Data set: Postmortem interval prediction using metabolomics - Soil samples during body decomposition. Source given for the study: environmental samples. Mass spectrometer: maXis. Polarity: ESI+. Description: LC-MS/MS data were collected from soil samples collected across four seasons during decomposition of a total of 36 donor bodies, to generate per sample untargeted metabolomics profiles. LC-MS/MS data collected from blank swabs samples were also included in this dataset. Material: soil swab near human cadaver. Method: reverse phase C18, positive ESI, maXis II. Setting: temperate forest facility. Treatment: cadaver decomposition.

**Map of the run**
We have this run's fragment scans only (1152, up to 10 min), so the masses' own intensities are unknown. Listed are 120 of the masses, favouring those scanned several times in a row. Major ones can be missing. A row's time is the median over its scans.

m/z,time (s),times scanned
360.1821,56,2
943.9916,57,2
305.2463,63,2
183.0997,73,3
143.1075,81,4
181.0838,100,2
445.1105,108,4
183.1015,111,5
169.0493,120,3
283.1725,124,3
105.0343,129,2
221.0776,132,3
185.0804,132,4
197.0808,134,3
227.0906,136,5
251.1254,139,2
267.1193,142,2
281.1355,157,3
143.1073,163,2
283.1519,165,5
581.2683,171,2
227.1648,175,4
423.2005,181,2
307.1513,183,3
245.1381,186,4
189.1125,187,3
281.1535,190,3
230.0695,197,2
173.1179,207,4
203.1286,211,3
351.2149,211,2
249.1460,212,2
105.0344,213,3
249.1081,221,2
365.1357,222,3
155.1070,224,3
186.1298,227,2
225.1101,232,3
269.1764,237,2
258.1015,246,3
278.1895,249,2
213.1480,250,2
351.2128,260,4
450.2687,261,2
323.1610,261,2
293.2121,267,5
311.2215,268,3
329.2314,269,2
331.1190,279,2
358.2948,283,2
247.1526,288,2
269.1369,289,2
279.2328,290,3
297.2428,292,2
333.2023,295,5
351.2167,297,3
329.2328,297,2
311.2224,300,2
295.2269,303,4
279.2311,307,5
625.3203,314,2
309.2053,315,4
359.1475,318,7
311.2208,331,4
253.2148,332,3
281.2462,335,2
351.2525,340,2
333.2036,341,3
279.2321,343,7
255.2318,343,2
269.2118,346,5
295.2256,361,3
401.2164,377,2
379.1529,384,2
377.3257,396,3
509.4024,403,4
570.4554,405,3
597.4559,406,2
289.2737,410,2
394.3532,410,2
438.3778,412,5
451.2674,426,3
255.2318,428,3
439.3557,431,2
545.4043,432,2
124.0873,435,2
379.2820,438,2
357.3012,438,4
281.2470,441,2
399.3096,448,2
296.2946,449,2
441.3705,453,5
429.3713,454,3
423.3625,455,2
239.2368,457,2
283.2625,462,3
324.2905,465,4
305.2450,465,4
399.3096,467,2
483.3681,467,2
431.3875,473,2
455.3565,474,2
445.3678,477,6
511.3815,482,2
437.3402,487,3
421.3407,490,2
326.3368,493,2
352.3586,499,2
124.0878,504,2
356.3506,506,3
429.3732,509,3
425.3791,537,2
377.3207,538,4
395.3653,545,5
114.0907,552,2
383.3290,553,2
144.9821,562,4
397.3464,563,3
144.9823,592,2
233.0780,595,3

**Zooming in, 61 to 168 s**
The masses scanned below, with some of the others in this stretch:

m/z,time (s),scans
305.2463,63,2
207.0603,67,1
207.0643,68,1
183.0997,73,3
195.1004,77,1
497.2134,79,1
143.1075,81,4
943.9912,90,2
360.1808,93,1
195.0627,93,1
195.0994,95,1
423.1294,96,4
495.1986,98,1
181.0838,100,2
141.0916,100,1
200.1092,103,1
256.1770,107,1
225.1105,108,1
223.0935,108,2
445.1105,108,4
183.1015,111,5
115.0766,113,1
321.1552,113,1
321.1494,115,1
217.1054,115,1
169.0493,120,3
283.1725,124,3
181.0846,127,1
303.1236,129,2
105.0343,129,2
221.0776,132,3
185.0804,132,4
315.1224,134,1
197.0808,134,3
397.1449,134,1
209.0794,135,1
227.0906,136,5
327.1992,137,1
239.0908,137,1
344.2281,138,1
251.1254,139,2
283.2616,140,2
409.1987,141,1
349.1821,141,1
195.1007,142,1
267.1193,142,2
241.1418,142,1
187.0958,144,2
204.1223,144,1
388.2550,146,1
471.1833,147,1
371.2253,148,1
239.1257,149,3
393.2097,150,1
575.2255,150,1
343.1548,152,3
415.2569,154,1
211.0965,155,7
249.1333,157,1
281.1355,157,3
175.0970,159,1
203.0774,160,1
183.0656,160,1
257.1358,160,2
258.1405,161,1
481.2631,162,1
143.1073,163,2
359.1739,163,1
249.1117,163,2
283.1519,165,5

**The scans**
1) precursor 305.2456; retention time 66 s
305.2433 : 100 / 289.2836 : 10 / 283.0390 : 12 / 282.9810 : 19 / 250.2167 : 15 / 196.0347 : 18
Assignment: Best ion formula, uncertain: C18H34NaO2+. Another ion of the same compound would help confirm this.

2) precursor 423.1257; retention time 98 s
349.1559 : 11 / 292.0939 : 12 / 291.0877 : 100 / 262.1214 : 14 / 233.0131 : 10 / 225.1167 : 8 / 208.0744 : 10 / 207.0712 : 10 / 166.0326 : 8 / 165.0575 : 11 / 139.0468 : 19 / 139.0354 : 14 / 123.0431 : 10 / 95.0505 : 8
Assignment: [M+H]+ of C20H22O10; a weak lead is Oc1ccc(C2Oc3cc(OC4OCC(O)C(O)C4O)cc(O)c3CC2O)cc1O or something close to it. Confidence 0.51.
Possible structures for C20H22O10 [M+H]+ (probability):
  Oc1ccc(C2Oc3cc(OC4OCC(O)C(O)C4O)cc(O)c3CC2O)cc1O 0.34
  Oc1cc(OC2OCC(O)C(O)C2O)c2c(c1)OC(c1ccc(O)c(O)c1)C(O)C2 0.07
  OCC1OC(Oc2cc(O)c3c(c2)OC(c2ccc(O)c(O)c2)C(O)C3)C(O)C1O 0.04
  Oc1cc(O)c2c(c1)OC(c1ccc(O)c(O)c1)C(OC1OCC(O)C(O)C1O)C2 0.03
  none of these 0.52
Peak assignments:
  m/z 95.0505 C6H7O+
  m/z 123.0431 C7H7O2+
  m/z 291.0877 C15H15O6+

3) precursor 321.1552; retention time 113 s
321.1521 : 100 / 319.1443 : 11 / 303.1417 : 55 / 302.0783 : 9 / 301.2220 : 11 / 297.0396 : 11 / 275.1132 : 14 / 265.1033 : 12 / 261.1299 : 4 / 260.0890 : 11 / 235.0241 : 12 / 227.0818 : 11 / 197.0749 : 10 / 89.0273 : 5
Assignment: Precursor loses C2H6O to 275.1132. Tentative formulas, best first: C15H21N4O4+, score 0.22. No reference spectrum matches.

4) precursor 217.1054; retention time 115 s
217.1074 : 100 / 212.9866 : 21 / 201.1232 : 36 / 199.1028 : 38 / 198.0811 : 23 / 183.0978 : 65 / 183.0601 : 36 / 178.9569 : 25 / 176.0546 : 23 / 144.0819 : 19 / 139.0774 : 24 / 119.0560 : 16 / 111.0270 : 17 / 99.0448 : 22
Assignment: Best ion formula, uncertain: C10H17O5+. Another ion of the same compound would help confirm this. Some main peaks are unassigned, so the spectrum may be mixed.

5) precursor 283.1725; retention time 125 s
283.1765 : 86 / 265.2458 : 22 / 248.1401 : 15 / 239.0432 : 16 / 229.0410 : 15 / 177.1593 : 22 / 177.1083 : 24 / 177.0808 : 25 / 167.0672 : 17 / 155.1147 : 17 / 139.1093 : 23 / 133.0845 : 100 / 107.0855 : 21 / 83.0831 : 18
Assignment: Composition C12H27O7+; not identified further. This scan alone may not settle the call. Some main peaks are unassigned, so the spectrum may be mixed.

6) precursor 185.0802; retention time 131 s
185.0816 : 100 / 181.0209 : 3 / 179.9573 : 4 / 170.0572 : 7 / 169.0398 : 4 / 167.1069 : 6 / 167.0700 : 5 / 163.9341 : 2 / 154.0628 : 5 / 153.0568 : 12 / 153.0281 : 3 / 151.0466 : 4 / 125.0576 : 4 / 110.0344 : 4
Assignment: Composition C9H13O4+; not identified further.

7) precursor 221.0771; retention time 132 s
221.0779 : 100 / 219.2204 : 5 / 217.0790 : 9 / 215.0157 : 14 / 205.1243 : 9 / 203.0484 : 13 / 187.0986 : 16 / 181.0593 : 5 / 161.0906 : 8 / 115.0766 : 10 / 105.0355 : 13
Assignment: Best ion formula, uncertain: C10H14NaO4+. Another ion of the same compound would help confirm this.

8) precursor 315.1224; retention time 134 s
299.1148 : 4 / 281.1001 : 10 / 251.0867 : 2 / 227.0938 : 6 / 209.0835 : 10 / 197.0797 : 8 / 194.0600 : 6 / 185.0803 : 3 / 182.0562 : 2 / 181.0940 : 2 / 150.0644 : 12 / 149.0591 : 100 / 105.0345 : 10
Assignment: [M+H]+ of C18H18O5; a weak lead is Diethylene glycol dibenzoate, O=C(OCCOCCOC(=O)c1ccccc1)c1ccccc1 or something close to it. Confidence 0.57.
Possible structures for C18H18O5 [M+H]+ (probability):
  Diethylene glycol dibenzoate, O=C(OCCOCCOC(=O)c1ccccc1)c1ccccc1 0.43
  none of these 0.57
Peak assignments:
  m/z 105.0345 C7H5O+
  m/z 149.0591 C9H9O2+
  m/z 197.0797 C10H13O4+
  m/z 227.0938 C11H15O5+ loss of C7H4

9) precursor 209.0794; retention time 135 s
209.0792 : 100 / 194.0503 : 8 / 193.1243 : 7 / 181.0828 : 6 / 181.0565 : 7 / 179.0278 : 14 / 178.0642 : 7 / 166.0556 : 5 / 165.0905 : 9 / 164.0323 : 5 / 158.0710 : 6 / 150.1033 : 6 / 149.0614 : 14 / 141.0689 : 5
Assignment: Best ion formula, uncertain: C11H13O4+. This scan alone may not settle the call.

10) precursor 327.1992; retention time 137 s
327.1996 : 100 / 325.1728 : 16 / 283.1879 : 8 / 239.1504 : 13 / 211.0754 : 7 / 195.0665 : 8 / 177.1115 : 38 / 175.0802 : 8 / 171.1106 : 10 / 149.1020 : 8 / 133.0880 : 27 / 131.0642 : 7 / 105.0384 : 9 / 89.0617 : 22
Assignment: [M+H]+ of C14H30O8; best candidate, uncertain: heptaethylene glycol, OCCOCCOCCOCCOCCOCCOCCO.

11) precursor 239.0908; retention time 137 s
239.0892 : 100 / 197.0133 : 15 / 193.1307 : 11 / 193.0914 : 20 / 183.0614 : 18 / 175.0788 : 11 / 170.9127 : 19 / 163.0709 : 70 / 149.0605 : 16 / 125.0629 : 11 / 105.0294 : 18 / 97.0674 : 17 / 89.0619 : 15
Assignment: Best ion formula, uncertain: C12H15O5+. Some main peaks are unassigned, so the spectrum may be mixed.

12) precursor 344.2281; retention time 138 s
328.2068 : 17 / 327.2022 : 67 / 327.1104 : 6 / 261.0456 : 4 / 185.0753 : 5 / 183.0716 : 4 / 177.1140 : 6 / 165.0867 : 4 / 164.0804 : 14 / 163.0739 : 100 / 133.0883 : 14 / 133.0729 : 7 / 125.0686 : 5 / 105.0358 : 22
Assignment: Elutes with scan 10, and the two masses fit one molecule, C14H30O8, as [M+H]+ there and [M+NH4]+ here. Likely heptaethylene glycol, OCCOCCOCCOCCOCCOCCOCCO (C14H30O8, [M+NH4]+). This scan alone may not settle the call. Confidence 0.90.
Possible structures for C14H30O8 [M+NH4]+ (probability):
  heptaethylene glycol, OCCOCCOCCOCCOCCOCCOCCO 0.90
  none of these 0.10
Peak assignments:
  m/z 163.0739 C10H11O2+
  m/z 327.2022 C14H31O8+ loss of NH3

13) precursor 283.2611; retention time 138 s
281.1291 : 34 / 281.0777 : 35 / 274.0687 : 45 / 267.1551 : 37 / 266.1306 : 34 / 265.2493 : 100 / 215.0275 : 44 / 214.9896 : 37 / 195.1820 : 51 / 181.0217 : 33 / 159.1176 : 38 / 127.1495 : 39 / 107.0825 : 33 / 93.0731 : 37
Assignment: Best ion formula, uncertain: C18H35O2+. This scan alone may not settle the call. Some main peaks are unassigned, so the spectrum may be mixed.

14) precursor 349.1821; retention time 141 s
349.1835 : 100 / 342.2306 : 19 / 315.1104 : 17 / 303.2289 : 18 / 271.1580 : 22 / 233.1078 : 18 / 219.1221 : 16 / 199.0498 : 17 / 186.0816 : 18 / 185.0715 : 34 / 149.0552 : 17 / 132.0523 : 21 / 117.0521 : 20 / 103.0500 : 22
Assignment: Elutes with scan 12, and the two masses fit one molecule, C14H30O8, as [M+NH4]+ there and [M+Na]+ here. So this ion is probably C14H30NaO8+.

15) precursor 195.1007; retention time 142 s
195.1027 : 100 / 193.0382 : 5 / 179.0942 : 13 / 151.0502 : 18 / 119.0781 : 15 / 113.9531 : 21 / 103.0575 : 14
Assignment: Best ion formula, uncertain: C11H15O3+. This scan alone may not settle the call.

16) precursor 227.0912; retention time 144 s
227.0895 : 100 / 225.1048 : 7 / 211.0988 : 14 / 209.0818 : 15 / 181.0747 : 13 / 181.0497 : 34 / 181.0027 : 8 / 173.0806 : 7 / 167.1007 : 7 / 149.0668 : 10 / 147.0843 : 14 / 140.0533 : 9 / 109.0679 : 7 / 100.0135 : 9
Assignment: Best ion formula, uncertain: C11H15O5+. This scan alone may not settle the call.

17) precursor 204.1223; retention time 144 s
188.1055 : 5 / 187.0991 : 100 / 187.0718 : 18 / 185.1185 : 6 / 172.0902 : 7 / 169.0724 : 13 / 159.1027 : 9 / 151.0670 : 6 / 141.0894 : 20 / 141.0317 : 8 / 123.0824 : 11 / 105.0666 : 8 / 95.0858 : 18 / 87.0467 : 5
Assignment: Composition C9H18NO4+; not identified further. This scan alone may not settle the call.

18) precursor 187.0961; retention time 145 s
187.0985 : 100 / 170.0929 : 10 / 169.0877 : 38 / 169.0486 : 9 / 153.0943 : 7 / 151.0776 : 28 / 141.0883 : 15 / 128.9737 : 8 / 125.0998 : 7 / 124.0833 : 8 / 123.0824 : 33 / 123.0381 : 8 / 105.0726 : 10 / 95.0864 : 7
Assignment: Best ion formula, uncertain: C9H15O4+.

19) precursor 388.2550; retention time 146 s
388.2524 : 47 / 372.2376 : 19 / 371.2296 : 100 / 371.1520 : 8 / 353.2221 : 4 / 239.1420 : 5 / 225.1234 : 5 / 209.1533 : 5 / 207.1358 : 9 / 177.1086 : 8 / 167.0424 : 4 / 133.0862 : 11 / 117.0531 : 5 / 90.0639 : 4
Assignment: Best ion formula, uncertain: C16H38NO9+. Another ion of the same compound would help confirm this. Confidence 0.63.
Peak assignments:
  m/z 117.0531 C5H9O3+
  m/z 133.0862 C6H13O3+
  m/z 207.1358 C13H19O2+
  m/z 209.1533 C13H21O2+
  m/z 371.2296 C16H35O9+ loss of NH3
  m/z 388.2524 precursor

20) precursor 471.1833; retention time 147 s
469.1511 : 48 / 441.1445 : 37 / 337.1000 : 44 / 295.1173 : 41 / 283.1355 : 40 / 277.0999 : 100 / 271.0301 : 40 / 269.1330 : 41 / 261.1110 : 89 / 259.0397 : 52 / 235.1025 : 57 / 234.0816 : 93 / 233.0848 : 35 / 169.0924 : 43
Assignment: Formula: undetermined. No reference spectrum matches.

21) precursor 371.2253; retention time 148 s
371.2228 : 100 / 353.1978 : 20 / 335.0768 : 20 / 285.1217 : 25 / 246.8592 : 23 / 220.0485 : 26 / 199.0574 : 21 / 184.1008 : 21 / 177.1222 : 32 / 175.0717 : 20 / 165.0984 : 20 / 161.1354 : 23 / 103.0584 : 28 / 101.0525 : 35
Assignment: Best ion formula, uncertain: C16H35O9+. This scan alone may not settle the call. Some main peaks are unassigned, so the spectrum may be mixed.

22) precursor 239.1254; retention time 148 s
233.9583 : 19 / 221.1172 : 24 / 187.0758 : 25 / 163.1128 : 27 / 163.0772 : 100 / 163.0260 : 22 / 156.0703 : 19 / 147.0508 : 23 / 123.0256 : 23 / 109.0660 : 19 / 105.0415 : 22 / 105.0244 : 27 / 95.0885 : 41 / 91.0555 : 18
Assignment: Best ion formula, uncertain: C13H19O4+. This scan alone may not settle the call.

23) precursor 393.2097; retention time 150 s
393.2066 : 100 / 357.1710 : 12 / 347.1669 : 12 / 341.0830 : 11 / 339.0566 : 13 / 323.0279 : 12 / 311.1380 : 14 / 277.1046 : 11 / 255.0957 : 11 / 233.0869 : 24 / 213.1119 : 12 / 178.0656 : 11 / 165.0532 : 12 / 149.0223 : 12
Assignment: Best ion formula, uncertain: C16H34NaO9+. Another ion of the same compound would help confirm this.

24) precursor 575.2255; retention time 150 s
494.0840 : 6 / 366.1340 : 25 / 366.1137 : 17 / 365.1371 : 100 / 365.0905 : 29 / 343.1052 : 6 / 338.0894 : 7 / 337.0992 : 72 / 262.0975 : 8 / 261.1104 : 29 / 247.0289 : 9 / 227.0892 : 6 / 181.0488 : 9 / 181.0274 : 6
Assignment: Ion C31H36NaO9+, likely [M+Na]+ of C31H36O9; structure open. This scan alone may not settle the call. Confidence 0.73.
Peak assignments:
  m/z 343.1052 C15H19O9+
  m/z 365.0905 C17H17O9+

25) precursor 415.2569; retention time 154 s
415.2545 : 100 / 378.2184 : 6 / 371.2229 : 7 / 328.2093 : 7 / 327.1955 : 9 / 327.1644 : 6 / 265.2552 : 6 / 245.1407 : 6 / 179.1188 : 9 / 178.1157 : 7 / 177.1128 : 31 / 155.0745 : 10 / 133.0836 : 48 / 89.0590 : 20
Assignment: Best ion formula, uncertain: C18H39O10+. This scan alone may not settle the call.

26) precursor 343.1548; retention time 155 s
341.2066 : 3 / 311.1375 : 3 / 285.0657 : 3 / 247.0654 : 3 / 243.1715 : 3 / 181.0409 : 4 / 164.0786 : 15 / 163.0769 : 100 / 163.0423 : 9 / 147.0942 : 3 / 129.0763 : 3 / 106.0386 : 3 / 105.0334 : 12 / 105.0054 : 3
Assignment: [M+H]+ of C20H22O5; best candidate, uncertain: Di(propylene glycol) dibenzoate, CC(COCC(C)OC(=O)c1ccccc1)OC(=O)c1ccccc1. This scan alone may not settle the call. Confidence 0.56.
Possible structures for C20H22O5 [M+H]+ (probability):
  Di(propylene glycol) dibenzoate, CC(COCC(C)OC(=O)c1ccccc1)OC(=O)c1ccccc1 0.56
  2-(2-benzoyloxypropoxy)propyl benzoate, CC(COC(=O)c1ccccc1)OCC(C)OC(=O)c1ccccc1 0.04
  none of these 0.40
Peak assignments:
  m/z 105.0334 C7H5O+
  m/z 163.0769 C10H11O2+

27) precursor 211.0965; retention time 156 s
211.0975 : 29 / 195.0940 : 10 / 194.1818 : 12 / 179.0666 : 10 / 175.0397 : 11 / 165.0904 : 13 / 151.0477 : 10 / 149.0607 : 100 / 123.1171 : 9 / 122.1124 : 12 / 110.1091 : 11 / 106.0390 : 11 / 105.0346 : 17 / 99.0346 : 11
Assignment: Ion C11H15O4+, likely [M+H]+ of C11H14O4; structure open. Confidence 0.80.
Possible structures for C11H14O4 [M+H]+ (probability):
  2-(2-Hydroxyethoxy)ethyl benzoate, O=C(OCCOCCO)c1ccccc1 0.45
  none of these 0.55
Peak assignments:
  m/z 105.0346 C7H5O+
  m/z 123.1171 C9H15+ loss of C2O4
  m/z 149.0607 C9H9O2+ loss of C2H6O2
  m/z 165.0904 C10H13O2+ loss of CH2O2
  m/z 211.0975 precursor

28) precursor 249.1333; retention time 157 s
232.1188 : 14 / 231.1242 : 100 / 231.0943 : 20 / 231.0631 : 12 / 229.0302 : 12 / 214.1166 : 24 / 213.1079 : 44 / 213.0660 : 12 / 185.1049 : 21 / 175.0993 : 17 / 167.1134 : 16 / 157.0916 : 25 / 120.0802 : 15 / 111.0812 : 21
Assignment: Precursor loses H2O to 231.1242. Formula: undetermined. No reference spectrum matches.

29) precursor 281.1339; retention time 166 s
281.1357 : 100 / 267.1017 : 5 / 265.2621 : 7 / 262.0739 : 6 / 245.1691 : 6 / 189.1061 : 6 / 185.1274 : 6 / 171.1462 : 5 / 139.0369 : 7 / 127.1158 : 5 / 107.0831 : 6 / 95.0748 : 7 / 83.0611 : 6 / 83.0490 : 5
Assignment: Best ion formula, uncertain: C15H21O5+. This scan alone may not settle the call.

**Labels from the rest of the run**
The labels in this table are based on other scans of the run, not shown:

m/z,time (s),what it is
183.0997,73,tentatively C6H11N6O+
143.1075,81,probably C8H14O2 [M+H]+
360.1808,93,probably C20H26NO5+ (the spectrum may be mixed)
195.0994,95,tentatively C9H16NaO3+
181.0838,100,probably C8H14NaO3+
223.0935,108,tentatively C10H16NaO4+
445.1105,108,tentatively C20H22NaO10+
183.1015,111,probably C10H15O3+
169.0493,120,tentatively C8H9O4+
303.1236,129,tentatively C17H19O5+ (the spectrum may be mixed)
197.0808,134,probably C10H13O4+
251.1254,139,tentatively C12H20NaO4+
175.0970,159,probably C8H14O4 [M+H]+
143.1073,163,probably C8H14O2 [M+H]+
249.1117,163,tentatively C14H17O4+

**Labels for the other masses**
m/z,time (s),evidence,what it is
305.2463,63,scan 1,tentatively C18H34NaO2+
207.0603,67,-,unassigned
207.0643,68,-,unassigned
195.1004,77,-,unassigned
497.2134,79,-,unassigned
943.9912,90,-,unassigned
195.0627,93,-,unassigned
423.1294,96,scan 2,"tentatively Oc1ccc(C2Oc3cc(OC4OCC(O)C(O)C4O)cc(O)c3CC2O)cc1O or an isomer, C20H22O10 [M+H]+"
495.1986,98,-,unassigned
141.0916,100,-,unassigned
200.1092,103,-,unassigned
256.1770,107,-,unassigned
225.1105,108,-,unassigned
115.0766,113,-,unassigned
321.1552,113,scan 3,unassigned
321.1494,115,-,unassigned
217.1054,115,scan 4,tentatively C10H17O5+ (the spectrum may be mixed)
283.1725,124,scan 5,probably C12H27O7+ (the spectrum may be mixed)
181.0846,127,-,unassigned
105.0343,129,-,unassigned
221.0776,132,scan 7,tentatively C10H14NaO4+
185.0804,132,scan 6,probably C9H13O4+
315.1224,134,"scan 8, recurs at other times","tentatively Diethylene glycol dibenzoate or an isomer, C18H18O5 [M+H]+, usually a lab contaminant (perhaps background, or a peak's tail)"
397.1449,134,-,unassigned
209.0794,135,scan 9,tentatively C11H13O4+
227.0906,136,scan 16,tentatively C11H15O5+
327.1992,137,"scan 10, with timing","probably [M+H]+ of the molecule that gives 344.2281 (likely heptaethylene glycol), usually a lab contaminant"
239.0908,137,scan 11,tentatively C12H15O5+ (the spectrum may be mixed)
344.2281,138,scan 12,"likely heptaethylene glycol, C14H30O8 [M+NH4]+, usually a lab contaminant"
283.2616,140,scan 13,tentatively C18H35O2+ (the spectrum may be mixed)
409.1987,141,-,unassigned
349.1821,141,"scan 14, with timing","probably [M+Na]+ of the molecule that gives 344.2281 (likely heptaethylene glycol), usually a lab contaminant"
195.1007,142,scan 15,tentatively C11H15O3+
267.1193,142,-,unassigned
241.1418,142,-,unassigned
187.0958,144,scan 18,tentatively C9H15O4+
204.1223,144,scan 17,probably C9H18NO4+
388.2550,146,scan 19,tentatively C16H38NO9+
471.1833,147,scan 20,unassigned
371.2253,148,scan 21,tentatively C16H35O9+ (the spectrum may be mixed)
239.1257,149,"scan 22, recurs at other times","tentatively C13H19O4+ (perhaps background, or a peak's tail)"
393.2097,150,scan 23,tentatively C16H34NaO9+
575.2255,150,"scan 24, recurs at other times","probably C31H36O9 [M+Na]+ (perhaps background, or a peak's tail)"
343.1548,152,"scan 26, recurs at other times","tentatively Di(propylene glycol) dibenzoate, C20H22O5 [M+H]+, usually a lab contaminant (perhaps background, or a peak's tail)"
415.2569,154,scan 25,tentatively C18H39O10+
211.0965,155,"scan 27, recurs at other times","probably C11H14O4 [M+H]+ (perhaps background, or a peak's tail)"
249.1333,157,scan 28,unassigned
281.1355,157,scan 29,tentatively C15H21O5+
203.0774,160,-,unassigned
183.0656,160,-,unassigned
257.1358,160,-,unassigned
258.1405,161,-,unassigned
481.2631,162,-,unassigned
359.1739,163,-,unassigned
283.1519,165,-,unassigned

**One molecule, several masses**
- At 138 s, 3 masses probably come from one molecule, likely heptaethylene glycol (C14H30O8), usually a lab contaminant: 344.2281 [M+NH4]+, 327.1992 [M+H]+ and 349.1821 [M+Na]+.